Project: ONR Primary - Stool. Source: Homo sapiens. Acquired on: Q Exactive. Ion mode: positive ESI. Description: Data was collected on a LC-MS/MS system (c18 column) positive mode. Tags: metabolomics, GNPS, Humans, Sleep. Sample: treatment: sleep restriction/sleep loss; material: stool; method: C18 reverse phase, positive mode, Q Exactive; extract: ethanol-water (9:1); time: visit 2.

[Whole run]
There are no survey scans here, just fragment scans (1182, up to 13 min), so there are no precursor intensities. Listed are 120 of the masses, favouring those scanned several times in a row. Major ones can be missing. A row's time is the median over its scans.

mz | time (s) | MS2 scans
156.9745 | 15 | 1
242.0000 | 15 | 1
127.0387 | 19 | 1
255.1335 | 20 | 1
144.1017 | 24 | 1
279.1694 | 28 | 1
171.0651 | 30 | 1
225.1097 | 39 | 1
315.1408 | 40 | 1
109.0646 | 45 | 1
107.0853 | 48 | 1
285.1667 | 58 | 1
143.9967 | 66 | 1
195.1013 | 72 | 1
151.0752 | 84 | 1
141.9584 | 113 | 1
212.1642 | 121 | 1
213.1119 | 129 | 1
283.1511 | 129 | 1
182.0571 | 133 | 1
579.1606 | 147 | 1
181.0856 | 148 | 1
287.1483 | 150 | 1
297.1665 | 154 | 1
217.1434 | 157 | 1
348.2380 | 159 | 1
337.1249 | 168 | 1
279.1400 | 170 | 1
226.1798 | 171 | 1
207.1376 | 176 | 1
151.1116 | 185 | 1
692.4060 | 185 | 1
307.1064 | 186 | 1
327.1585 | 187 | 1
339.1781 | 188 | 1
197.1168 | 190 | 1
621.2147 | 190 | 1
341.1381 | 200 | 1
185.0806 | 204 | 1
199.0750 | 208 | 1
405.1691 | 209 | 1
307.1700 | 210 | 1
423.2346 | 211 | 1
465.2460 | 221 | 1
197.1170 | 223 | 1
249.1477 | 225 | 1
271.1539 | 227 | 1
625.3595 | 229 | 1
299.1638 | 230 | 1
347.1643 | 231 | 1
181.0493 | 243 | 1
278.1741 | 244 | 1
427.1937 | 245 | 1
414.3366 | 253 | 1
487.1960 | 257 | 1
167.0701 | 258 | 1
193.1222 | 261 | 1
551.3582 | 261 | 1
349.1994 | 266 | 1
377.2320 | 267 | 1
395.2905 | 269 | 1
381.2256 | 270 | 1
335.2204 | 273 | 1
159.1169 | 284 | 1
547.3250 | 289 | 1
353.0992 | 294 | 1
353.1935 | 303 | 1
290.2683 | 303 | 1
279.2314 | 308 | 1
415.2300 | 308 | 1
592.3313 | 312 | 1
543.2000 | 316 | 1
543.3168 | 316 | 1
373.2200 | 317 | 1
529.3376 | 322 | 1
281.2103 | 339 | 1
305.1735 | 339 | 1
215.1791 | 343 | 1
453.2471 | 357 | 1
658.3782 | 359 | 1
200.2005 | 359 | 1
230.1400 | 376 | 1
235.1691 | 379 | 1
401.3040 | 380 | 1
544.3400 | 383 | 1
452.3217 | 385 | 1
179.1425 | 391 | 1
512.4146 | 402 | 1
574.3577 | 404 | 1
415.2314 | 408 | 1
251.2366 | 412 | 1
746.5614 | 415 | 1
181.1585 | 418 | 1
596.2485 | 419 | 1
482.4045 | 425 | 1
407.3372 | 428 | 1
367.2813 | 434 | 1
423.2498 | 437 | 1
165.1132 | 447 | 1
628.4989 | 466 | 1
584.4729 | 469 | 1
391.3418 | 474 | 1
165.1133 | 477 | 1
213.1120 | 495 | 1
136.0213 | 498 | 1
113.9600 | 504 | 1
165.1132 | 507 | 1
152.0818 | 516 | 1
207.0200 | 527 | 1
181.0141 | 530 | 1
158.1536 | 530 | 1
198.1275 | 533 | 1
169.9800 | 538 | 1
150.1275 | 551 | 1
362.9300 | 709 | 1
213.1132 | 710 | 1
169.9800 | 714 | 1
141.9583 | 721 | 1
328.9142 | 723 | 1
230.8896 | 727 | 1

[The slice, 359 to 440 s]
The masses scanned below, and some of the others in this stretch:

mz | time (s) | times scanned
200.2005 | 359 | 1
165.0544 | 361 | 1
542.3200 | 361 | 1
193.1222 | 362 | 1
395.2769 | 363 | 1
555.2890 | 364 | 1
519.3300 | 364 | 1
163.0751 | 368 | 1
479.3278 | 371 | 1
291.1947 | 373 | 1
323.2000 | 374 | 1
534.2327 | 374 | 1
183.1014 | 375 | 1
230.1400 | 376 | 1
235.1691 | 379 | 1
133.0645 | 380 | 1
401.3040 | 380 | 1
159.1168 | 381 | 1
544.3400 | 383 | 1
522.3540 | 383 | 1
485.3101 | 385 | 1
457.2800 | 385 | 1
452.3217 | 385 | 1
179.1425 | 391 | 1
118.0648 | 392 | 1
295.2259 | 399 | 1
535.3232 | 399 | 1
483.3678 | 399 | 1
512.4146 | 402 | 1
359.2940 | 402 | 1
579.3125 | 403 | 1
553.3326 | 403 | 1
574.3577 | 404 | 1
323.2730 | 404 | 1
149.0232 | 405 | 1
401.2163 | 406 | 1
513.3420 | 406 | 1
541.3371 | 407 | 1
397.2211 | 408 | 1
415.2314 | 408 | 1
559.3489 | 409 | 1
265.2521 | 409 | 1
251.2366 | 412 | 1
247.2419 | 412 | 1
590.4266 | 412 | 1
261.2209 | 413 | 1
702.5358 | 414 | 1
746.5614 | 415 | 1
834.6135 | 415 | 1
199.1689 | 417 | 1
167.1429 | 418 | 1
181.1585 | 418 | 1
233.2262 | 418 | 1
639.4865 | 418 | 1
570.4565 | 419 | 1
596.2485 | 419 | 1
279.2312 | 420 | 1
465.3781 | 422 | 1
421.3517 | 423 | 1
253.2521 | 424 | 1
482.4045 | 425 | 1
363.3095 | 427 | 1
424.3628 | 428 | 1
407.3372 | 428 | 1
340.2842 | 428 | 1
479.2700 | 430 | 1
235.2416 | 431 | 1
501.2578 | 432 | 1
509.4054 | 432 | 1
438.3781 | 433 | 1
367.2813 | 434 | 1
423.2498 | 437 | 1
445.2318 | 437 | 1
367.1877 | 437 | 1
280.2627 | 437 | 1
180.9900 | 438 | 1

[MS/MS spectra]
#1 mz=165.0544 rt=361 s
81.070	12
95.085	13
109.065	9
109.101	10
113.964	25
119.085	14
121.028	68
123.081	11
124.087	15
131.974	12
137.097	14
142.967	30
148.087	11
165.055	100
Tentative composition C9H9O3+.

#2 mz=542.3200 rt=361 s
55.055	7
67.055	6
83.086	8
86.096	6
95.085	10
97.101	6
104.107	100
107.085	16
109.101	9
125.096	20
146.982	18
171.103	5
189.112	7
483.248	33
Likely the lipid LPC 18:2 (C26H50NO7P, [M+Na]+). Estimated probability 0.71.
Fragment ions:
  55.055 = C4H7+
  67.055 = C5H7+
  83.086 = C6H11+
  86.096 = C5H12N+
  95.085 = C7H11+
  97.101 = C7H13+
  104.107 = C5H14NO+
  107.085 = C8H11+
  109.101 = C8H13+
  125.096 = C8H13O+
  146.982 = C2H5NaO4P+
  189.112 = C9H17O4+
  483.248 = C23H41NaO7P+ (C3H9N lost)

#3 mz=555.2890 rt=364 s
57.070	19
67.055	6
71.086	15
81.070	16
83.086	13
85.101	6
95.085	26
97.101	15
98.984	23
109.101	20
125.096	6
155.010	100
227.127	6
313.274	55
Likely the lipid LPI 16:0 (C25H49O12P, [M+H-H2O]+). Estimated probability 0.81.
Fragment ions:
  57.070 = C4H9+
  67.055 = C5H7+
  71.086 = C5H11+
  81.070 = C6H9+
  83.086 = C6H11+
  85.101 = C6H13+
  95.085 = C7H11+
  97.101 = C7H13+
  98.984 = H4O4P+
  109.101 = C8H13+
  125.096 = C8H13O+
  155.010 = C3H8O5P+
  227.127 = C12H19O4+
  313.274 = C19H37O3+

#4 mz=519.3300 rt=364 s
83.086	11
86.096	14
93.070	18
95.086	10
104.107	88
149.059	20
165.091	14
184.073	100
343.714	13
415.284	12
Fragments with one fitting formula: 165.091 C10H13O2+, 104.107 C5H14NO+, 95.086 C7H11+, 93.070 C7H9+, 86.096 C5H12N+, 83.086 C6H11+. Often a marker: 104.107 (choline); isomers are possible. Formula: undetermined. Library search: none.

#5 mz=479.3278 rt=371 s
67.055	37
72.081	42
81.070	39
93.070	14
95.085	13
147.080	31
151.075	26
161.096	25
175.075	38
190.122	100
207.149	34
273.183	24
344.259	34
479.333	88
Fragments with one fitting formula: 151.075 C9H11O2+, 95.085 C7H11+, 93.070 C7H9+, 81.070 C6H9+, 72.081 C4H10N+, 67.055 C5H7+. Formula: undetermined. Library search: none.

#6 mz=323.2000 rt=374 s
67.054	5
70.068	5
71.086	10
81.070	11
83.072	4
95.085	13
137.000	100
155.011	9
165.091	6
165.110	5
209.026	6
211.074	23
Tentative composition C22H27O2+. The call may need more than this one scan. Much of the strong signal is not assigned to this ion.

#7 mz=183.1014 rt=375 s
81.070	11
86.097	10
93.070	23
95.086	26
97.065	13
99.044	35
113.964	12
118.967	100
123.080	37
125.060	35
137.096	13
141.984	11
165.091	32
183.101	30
Losses from the precursor: H2O to 165.091, CH2O2 to 137.096, C2H4O2 to 123.080. Fragments with one fitting formula: 137.096 C9H13O+, 125.060 C7H9O2+, 123.080 C8H11O+, 99.044 C5H7O2+, 97.065 C6H9O+, 95.086 C7H11+, 93.070 C7H9+, 81.070 C6H9+. Formula: undetermined. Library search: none.

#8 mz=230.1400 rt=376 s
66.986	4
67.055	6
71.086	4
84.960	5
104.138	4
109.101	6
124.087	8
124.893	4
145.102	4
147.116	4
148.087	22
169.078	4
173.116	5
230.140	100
Tentative composition C12H16N5+. This scan alone may not settle the call. Estimated probability 0.80.
Chance of each structure for C12H15N5 [M+H]+:
  Cc1cc(Nc2cc(C)nc(C)n2)nc(C)n1 (25%)
  Cc1cc(Nc2nc(C)cc(C)n2)nc(C)n1 (in silico) (3%)
  something else (72%)
Fragment ions:
  67.055 = C5H7+
  71.086 = C5H11+
  109.101 = C8H13+
  124.087 = C6H10N3+
  148.087 = C8H10N3+ (C4H6N2 lost)
  230.140 = C12H16N5+ (precursor)

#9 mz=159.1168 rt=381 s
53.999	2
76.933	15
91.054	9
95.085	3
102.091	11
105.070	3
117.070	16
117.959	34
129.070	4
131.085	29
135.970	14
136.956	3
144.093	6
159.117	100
Ion formula C12H15+; adduct and structure open.

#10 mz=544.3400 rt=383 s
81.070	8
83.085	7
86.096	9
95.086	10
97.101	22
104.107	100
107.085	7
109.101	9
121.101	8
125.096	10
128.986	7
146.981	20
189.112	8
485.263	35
Fragments with one fitting formula: 125.096 C8H13O+, 121.101 C9H13+, 109.101 C8H13+, 107.085 C8H11+, 104.107 C5H14NO+, 97.101 C7H13+, 95.086 C7H11+, 86.096 C5H12N+, 83.085 C6H11+, 81.070 C6H9+. Often a marker: 104.107 (choline); isomers are possible. Formula: undetermined. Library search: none.

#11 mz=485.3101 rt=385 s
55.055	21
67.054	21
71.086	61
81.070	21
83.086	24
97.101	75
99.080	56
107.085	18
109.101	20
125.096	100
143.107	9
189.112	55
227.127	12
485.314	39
Candidate ion formulas, none certain: C26H45O8+, score 0.87. If C26H45O8+: fragments: 227.127 C12H19O4+, 189.112 C9H17O4+, 143.107 C8H15O2+, 125.096 C8H13O+, 109.101 C8H13+, 107.085 C8H11+, 99.080 C6H11O+, 97.101 C7H13+, 83.086 C6H11+, 81.070 C6H9+, 71.086 C5H11+, 67.054 C5H7+, 55.055 C4H7+. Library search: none.

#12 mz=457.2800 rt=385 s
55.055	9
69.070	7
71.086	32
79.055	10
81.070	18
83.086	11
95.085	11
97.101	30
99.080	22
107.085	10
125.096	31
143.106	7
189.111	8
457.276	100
Fragments with one fitting formula: 143.106 C8H15O2+, 125.096 C8H13O+, 107.085 C8H11+, 99.080 C6H11O+, 97.101 C7H13+, 95.085 C7H11+, 83.086 C6H11+, 81.070 C6H9+, 79.055 C6H7+, 71.086 C5H11+, 69.070 C5H9+, 55.055 C4H7+. Candidate ion formulas, none certain: C25H37N4O4+, score 0.20; C24H41O8+, score 0.17. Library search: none.

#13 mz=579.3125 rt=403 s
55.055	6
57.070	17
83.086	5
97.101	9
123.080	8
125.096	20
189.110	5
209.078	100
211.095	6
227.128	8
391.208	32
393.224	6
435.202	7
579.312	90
Tentative composition C29H48NaO10+.
Fragment ions:
  55.055 = C4H7+
  57.070 = C4H9+
  83.086 = C6H11+
  97.101 = C7H13+
  123.080 = C8H11O+
  125.096 = C8H13O+
  209.078 = C9H14NaO4+
  211.095 = C9H16NaO4+
  227.128 = C12H19O4+
  391.208 = C20H32NaO6+
  393.224 = C20H34NaO6+
  579.312 = C29H48NaO10+ (precursor)

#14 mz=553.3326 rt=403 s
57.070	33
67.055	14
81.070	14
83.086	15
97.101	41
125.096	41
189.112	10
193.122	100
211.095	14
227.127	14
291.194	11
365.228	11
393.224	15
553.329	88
Fragments with one fitting formula: 125.096 C8H13O+, 97.101 C7H13+, 83.086 C6H11+, 81.070 C6H9+, 67.055 C5H7+, 57.070 C4H9+. Candidate ion formulas, none certain: C25H49N2O11+, score 0.40. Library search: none.

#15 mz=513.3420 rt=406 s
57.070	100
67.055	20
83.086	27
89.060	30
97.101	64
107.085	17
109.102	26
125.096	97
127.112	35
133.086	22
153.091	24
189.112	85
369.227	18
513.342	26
Tentative composition C28H49O8+. This ion alone may not settle the call. Estimated probability 0.75.
Fragment ions:
  57.070 = C4H9+
  67.055 = C5H7+
  83.086 = C6H11+
  97.101 = C7H13+
  107.085 = C8H11+
  109.102 = C8H13+
  125.096 = C8H13O+
  127.112 = C8H15O+
  153.091 = C9H13O2+
  189.112 = C9H17O4+
  369.227 = C20H33O6+
  513.342 = C28H49O8+ (precursor)

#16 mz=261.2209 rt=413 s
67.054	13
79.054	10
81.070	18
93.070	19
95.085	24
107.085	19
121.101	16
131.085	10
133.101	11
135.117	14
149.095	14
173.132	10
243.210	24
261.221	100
Tentatively the lipid FA 18:3 (C18H30O2, [M+H-H2O]+). Estimated probability 0.53.
Fragment ions:
  67.054 = C5H7+
  79.054 = C6H7+
  81.070 = C6H9+
  93.070 = C7H9+
  95.085 = C7H11+
  107.085 = C8H11+
  121.101 = C9H13+
  131.085 = C10H11+
  133.101 = C10H13+
  135.117 = C10H15+
  149.095 = C10H13O+
  173.132 = C13H17+ (C5H12O lost)
  243.210 = C18H27+ (H2O lost)
  261.221 = C18H29O+ (precursor)

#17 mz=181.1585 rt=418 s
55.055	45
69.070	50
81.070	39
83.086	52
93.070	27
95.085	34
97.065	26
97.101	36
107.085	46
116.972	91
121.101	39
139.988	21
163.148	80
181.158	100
Ion formula C12H21O+; adduct and structure open. Estimated probability 1.00.
Fragment ions:
  55.055 = C4H7+
  69.070 = C5H9+
  81.070 = C6H9+
  83.086 = C6H11+ (C6H10O lost)
  93.070 = C7H9+ (C5H12O lost)
  95.085 = C7H11+ (C5H10O lost)
  97.065 = C6H9O+ (C6H12 lost)
  97.101 = C7H13+ (C5H8O lost)
  107.085 = C8H11+ (C4H10O lost)
  121.101 = C9H13+ (C3H8O lost)
  163.148 = C12H19+ (H2O lost)
  181.158 = C12H21O+ (precursor)

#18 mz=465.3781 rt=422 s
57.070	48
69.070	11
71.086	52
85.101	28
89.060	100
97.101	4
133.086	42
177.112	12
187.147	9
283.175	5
Ion C25H53O7+, likely [M+H]+ of C25H52O7; structure open. Estimated probability 0.96. Class: Organooxygen compounds.
Fragment ions:
  57.070 = C4H9+
  69.070 = C5H9+
  71.086 = C5H11+
  85.101 = C6H13+
  97.101 = C7H13+
  187.147 = C14H19+
  283.175 = C12H27O7+

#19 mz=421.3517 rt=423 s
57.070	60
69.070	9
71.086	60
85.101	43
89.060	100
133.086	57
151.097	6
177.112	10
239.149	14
Ion C23H49O6+, likely [M+H]+ of C23H48O6; structure open. Estimated probability 0.97. Class: Organooxygen compounds.
Chance of each structure for C23H48O6 [M+H]+:
  2-[2-[2-[2-(2-tridecoxyethoxy)ethoxy]ethoxy]ethoxy]ethanol, CCCCCCCCCCCCCOCCOCCOCCOCCOCCO (48%)
  something else (52%)
Fragment ions:
  57.070 = C4H9+
  69.070 = C5H9+
  71.086 = C5H11+
  85.101 = C6H13+
  151.097 = C6H15O4+
  239.149 = C10H23O6+

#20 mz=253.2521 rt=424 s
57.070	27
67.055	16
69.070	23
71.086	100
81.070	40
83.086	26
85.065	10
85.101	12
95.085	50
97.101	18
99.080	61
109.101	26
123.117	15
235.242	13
Ion formula C17H33O+; adduct and structure open. Estimated probability 1.00.
Fragment ions:
  57.070 = C4H9+
  67.055 = C5H7+
  69.070 = C5H9+
  71.086 = C5H11+
  81.070 = C6H9+
  83.086 = C6H11+
  85.065 = C5H9O+
  85.101 = C6H13+
  95.085 = C7H11+
  97.101 = C7H13+
  99.080 = C6H11O+
  109.101 = C8H13+
  123.117 = C9H15+
  235.242 = C17H31+ (H2O lost)

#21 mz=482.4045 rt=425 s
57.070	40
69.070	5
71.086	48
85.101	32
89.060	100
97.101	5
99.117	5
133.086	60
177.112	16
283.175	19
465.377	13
Comes out with scan 18, and the two masses fit one molecule, C25H52O7, as [M+H]+ there and [M+NH4]+ here. So this ion is probably C25H56NO7+.
Fragment ions:
  57.070 = C4H9+
  69.070 = C5H9+
  71.086 = C5H11+
  85.101 = C6H13+
  97.101 = C7H13+
  99.117 = C7H15+
  283.175 = C12H27O7+
  465.377 = C25H53O7+ (NH3 lost)

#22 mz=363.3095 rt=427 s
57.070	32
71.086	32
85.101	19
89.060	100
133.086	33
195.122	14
Formula C20H42O5, ion [M+H]+. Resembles 3,6,9,12-Tetraoxatetracosan-1-ol (CCCCCCCCCCCCOCCOCCOCCOCCO) but not peak for peak; possibly an isomer. Chain isomers are possible.
Fragment ions:
  57.070 = C4H9+
  71.086 = C5H11+
  85.101 = C6H13+
  195.122 = C8H19O5+

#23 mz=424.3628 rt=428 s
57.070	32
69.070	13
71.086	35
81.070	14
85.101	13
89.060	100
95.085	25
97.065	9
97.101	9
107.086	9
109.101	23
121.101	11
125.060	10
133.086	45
Likely Laureth-5, CCCCCCCCCCCCOCCOCCOCCOCCOCCO or a close isomer (C22H46O6, [M+NH4]+). Estimated probability 0.78. Class: Organooxygen compounds. This scan alone may not settle the call.
Chance of each structure for C22H46O6 [M+NH4]+:
  Laureth-5, CCCCCCCCCCCCOCCOCCOCCOCCOCCO (48%)
  something else (52%)
Fragment ions:
  57.070 = C4H9+
  69.070 = C5H9+
  71.086 = C5H11+
  81.070 = C6H9+
  85.101 = C6H13+
  95.085 = C7H11+
  97.065 = C6H9O+
  97.101 = C7H13+
  107.086 = C8H11+
  109.101 = C8H13+
  121.101 = C9H13+
  125.060 = C7H9O2+

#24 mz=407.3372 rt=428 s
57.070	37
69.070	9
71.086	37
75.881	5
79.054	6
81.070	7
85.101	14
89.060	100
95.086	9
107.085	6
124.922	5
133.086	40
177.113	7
Elutes with scan 23, and the two masses fit one molecule, C22H46O6, as [M+NH4]+ there and [M+H]+ here. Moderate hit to Laureth-5, CCCCCCCCCCCCOCCOCCOCCOCCOCCO; C22H46O6 as [M+H]+. The formula is firmer than the structure. The spectrum does not place double bonds or branches. Belongs to Organic oxygen compounds / Organooxygen compounds.
Fragment ions:
  57.070 = C4H9+
  69.070 = C5H9+
  71.086 = C5H11+
  85.101 = C6H13+

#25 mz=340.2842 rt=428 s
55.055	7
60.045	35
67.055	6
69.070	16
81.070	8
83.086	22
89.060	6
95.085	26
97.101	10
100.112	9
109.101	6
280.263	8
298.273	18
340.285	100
Ion formula C20H38NO3+; adduct and structure open. Estimated probability 1.00.
Fragment ions:
  55.055 = C4H7+
  60.045 = C2H6NO+
  67.055 = C5H7+
  69.070 = C5H9+
  81.070 = C6H9+
  83.086 = C6H11+
  95.085 = C7H11+
  97.101 = C7H13+
  100.112 = C6H14N+
  109.101 = C8H13+
  280.263 = C18H34NO+ (C2H4O2 lost)
  298.273 = C18H36NO2+ (C2H2O lost)
  340.285 = C20H38NO3+ (precursor)

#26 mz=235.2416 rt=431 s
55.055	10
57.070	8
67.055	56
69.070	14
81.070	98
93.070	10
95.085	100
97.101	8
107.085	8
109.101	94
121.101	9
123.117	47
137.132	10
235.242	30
Ion formula C17H31+; adduct and structure open. Estimated probability 1.00.
Chance of each structure:
  heptadeca-8,10-dien-7-ol, CCCCCCC=CC=CC(O)CCCCCC as [M+H-H2O]+ (14%)
  heptadeca-9,11-dien-8-ol, CCCCCC=CC=CC(O)CCCCCCC as [M+H-H2O]+ (14%)
  heptadeca-7,9-dien-6-ol, CCCCCCCC=CC=CC(O)CCCCC as [M+H-H2O]+ (13%)
  3Z,6Z,9Z-Heptadecatriene, CCC=CCC=CCC=CCCCCCCC as [M+H]+ (8%)
  something else (51%)
Fragment ions:
  55.055 = C4H7+
  57.070 = C4H9+
  67.055 = C5H7+
  69.070 = C5H9+
  81.070 = C6H9+
  93.070 = C7H9+
  95.085 = C7H11+
  97.101 = C7H13+
  107.085 = C8H11+
  109.101 = C8H13+
  121.101 = C9H13+
  123.117 = C9H15+
  137.132 = C10H17+ (C7H14 lost)
  235.242 = C17H31+ (precursor)

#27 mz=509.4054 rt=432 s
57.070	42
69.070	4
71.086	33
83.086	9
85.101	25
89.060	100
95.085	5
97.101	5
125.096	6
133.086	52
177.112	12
Ion formula C27H57O8+; adduct and structure open. Estimated probability 1.00. Class: Organooxygen compounds.
Fragment ions:
  57.070 = C4H9+
  69.070 = C5H9+
  71.086 = C5H11+
  83.086 = C6H11+
  85.101 = C6H13+
  95.085 = C7H11+
  97.101 = C7H13+
  125.096 = C8H13O+

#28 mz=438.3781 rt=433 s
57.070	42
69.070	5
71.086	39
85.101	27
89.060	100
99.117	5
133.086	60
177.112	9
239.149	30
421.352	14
Ion C23H52NO6+, likely [M+NH4]+ of C23H48O6; structure open. Estimated probability 0.99. Class: Organooxygen compounds.
Fragment ions:
  57.070 = C4H9+
  69.070 = C5H9+
  71.086 = C5H11+
  85.101 = C6H13+
  99.117 = C7H15+
  239.149 = C10H23O6+
  421.352 = C23H49O6+ (NH3 lost)

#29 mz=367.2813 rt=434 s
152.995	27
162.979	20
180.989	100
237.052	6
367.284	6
Candidate ion formulas, none certain: C20H40NaO4+, score 0.10. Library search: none.

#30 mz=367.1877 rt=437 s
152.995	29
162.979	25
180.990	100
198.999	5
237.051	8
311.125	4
Ion C16H32O7P+, likely [M+H]+ of C16H31O7P; structure open. Estimated probability 0.94. Class: Organic phosphonic acids and derivatives.
Chance of each structure for C16H31O7P [M+H]+:
  CCCCOC(=O)CC(C(=O)O)P(=O)(OCCCC)OCCCC (in silico) (7%)
  CCCCOC(=O)CC(C(=O)OCCCC)P(=O)(OCC)OCC (in silico) (5%)
  something else (88%)
Fragment ions:
  152.995 = C3H6O5P+
  162.979 = C4H4O5P+
  180.990 = C4H6O6P+
  198.999 = C4H8O7P+
  237.051 = C8H14O6P+
  311.125 = C12H24O7P+ (C4H8 lost)

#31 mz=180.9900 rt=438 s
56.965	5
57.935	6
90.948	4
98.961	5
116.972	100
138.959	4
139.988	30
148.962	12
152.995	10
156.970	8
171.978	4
Likely inorganic or metal-containing ion. Estimated probability 0.80.

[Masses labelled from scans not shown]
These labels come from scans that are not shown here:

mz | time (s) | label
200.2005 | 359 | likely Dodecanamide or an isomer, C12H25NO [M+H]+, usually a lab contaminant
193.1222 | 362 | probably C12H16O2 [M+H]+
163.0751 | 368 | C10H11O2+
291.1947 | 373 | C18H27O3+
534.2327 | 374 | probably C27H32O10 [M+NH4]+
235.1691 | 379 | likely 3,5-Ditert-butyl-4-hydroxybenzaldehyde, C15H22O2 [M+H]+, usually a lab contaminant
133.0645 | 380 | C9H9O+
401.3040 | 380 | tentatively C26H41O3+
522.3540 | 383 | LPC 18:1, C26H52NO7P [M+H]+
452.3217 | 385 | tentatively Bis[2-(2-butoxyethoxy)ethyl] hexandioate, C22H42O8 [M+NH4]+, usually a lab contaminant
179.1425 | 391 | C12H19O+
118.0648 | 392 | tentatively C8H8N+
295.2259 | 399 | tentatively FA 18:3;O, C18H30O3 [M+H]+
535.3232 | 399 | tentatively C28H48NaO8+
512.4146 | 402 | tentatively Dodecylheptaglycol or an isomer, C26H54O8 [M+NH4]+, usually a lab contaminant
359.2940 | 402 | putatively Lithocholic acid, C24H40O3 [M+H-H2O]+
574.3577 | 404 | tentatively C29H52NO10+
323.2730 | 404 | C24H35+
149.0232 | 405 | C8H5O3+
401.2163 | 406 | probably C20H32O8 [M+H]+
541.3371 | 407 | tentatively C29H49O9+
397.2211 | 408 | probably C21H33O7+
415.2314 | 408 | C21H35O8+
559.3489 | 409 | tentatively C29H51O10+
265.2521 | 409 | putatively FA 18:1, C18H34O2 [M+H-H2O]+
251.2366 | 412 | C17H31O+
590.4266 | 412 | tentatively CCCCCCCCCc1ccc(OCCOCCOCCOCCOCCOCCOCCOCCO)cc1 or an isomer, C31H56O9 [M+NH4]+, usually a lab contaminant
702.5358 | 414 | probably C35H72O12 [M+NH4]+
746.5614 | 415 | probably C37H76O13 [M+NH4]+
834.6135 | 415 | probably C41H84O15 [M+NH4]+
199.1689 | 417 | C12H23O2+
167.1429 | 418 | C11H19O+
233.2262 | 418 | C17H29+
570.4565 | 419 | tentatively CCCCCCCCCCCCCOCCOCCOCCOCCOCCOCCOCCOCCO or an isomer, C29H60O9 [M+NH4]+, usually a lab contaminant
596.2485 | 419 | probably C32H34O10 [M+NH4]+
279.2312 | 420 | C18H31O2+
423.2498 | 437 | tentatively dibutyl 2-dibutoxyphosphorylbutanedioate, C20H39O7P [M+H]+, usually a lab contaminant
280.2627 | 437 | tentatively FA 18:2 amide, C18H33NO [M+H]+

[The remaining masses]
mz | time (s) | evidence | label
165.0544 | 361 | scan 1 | tentatively C9H9O3+
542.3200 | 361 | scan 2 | likely LPC 18:2, C26H50NO7P [M+Na]+
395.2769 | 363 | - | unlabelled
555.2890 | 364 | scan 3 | likely LPI 16:0, C25H49O12P [M+H-H2O]+
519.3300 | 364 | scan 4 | unlabelled
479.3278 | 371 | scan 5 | unlabelled
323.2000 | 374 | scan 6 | tentatively C22H27O2+ (the spectrum may be mixed)
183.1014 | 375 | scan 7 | unlabelled
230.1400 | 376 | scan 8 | tentatively C12H16N5+
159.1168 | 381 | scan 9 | probably C12H15+
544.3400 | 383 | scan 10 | unlabelled
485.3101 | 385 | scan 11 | unlabelled
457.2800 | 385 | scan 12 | unlabelled
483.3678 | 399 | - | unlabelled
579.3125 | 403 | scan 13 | tentatively C29H48NaO10+
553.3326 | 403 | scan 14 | unlabelled
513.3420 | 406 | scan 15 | tentatively C28H49O8+
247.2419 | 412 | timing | probably [M+H-2H2O]+ of the molecule that gives 265.2521 (putatively FA 18:1)
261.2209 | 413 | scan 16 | tentatively FA 18:3, C18H30O2 [M+H-H2O]+
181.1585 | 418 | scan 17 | C12H21O+
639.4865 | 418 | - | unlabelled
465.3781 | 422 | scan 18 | probably C25H52O7 [M+H]+
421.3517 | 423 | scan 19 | probably C23H48O6 [M+H]+
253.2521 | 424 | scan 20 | C17H33O+
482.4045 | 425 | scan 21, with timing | probably [M+NH4]+ of the molecule that gives 465.3781 (C25H52O7)
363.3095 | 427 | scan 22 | tentatively 3,6,9,12-Tetraoxatetracosan-1-ol or an isomer, C20H42O5 [M+H]+, usually a lab contaminant
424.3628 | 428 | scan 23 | likely Laureth-5 or an isomer, C22H46O6 [M+NH4]+, usually a lab contaminant
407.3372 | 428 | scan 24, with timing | probably [M+H]+ of the molecule that gives 424.3628 (likely Laureth-5 or an isomer), usually a lab contaminant
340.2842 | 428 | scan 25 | C20H38NO3+
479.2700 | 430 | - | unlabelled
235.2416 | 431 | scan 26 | C17H31+
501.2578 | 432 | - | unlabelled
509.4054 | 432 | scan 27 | C27H57O8+
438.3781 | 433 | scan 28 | probably C23H48O6 [M+NH4]+
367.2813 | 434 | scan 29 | unlabelled
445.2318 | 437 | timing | probably [M+Na]+ of the molecule that gives 423.2498 (tentatively dibutyl 2-dibutoxyphosphorylbutanedioate), usually a lab contaminant
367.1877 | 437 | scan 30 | probably C16H31O7P [M+H]+
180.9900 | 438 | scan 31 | probably an inorganic or metal-containing ion

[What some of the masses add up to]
- At 409 s, 2 masses probably come from one molecule, putatively FA 18:1 (C18H34O2): 265.2521 [M+H-H2O]+ and 247.2419 [M+H-2H2O]+.
- At 422 s, 2 masses probably come from one molecule, C25H52O7: 465.3781 [M+H]+ and 482.4045 [M+NH4]+.
- At 428 s, 2 masses probably come from one molecule, likely Laureth-5 or an isomer (C22H46O6), usually a lab contaminant: 424.3628 [M+NH4]+ and 407.3372 [M+H]+.
- At 437 s, 2 masses probably come from one molecule, tentatively dibutyl 2-dibutoxyphosphorylbutanedioate (C20H39O7P), usually a lab contaminant: 423.2498 [M+H]+ and 445.2318 [M+Na]+.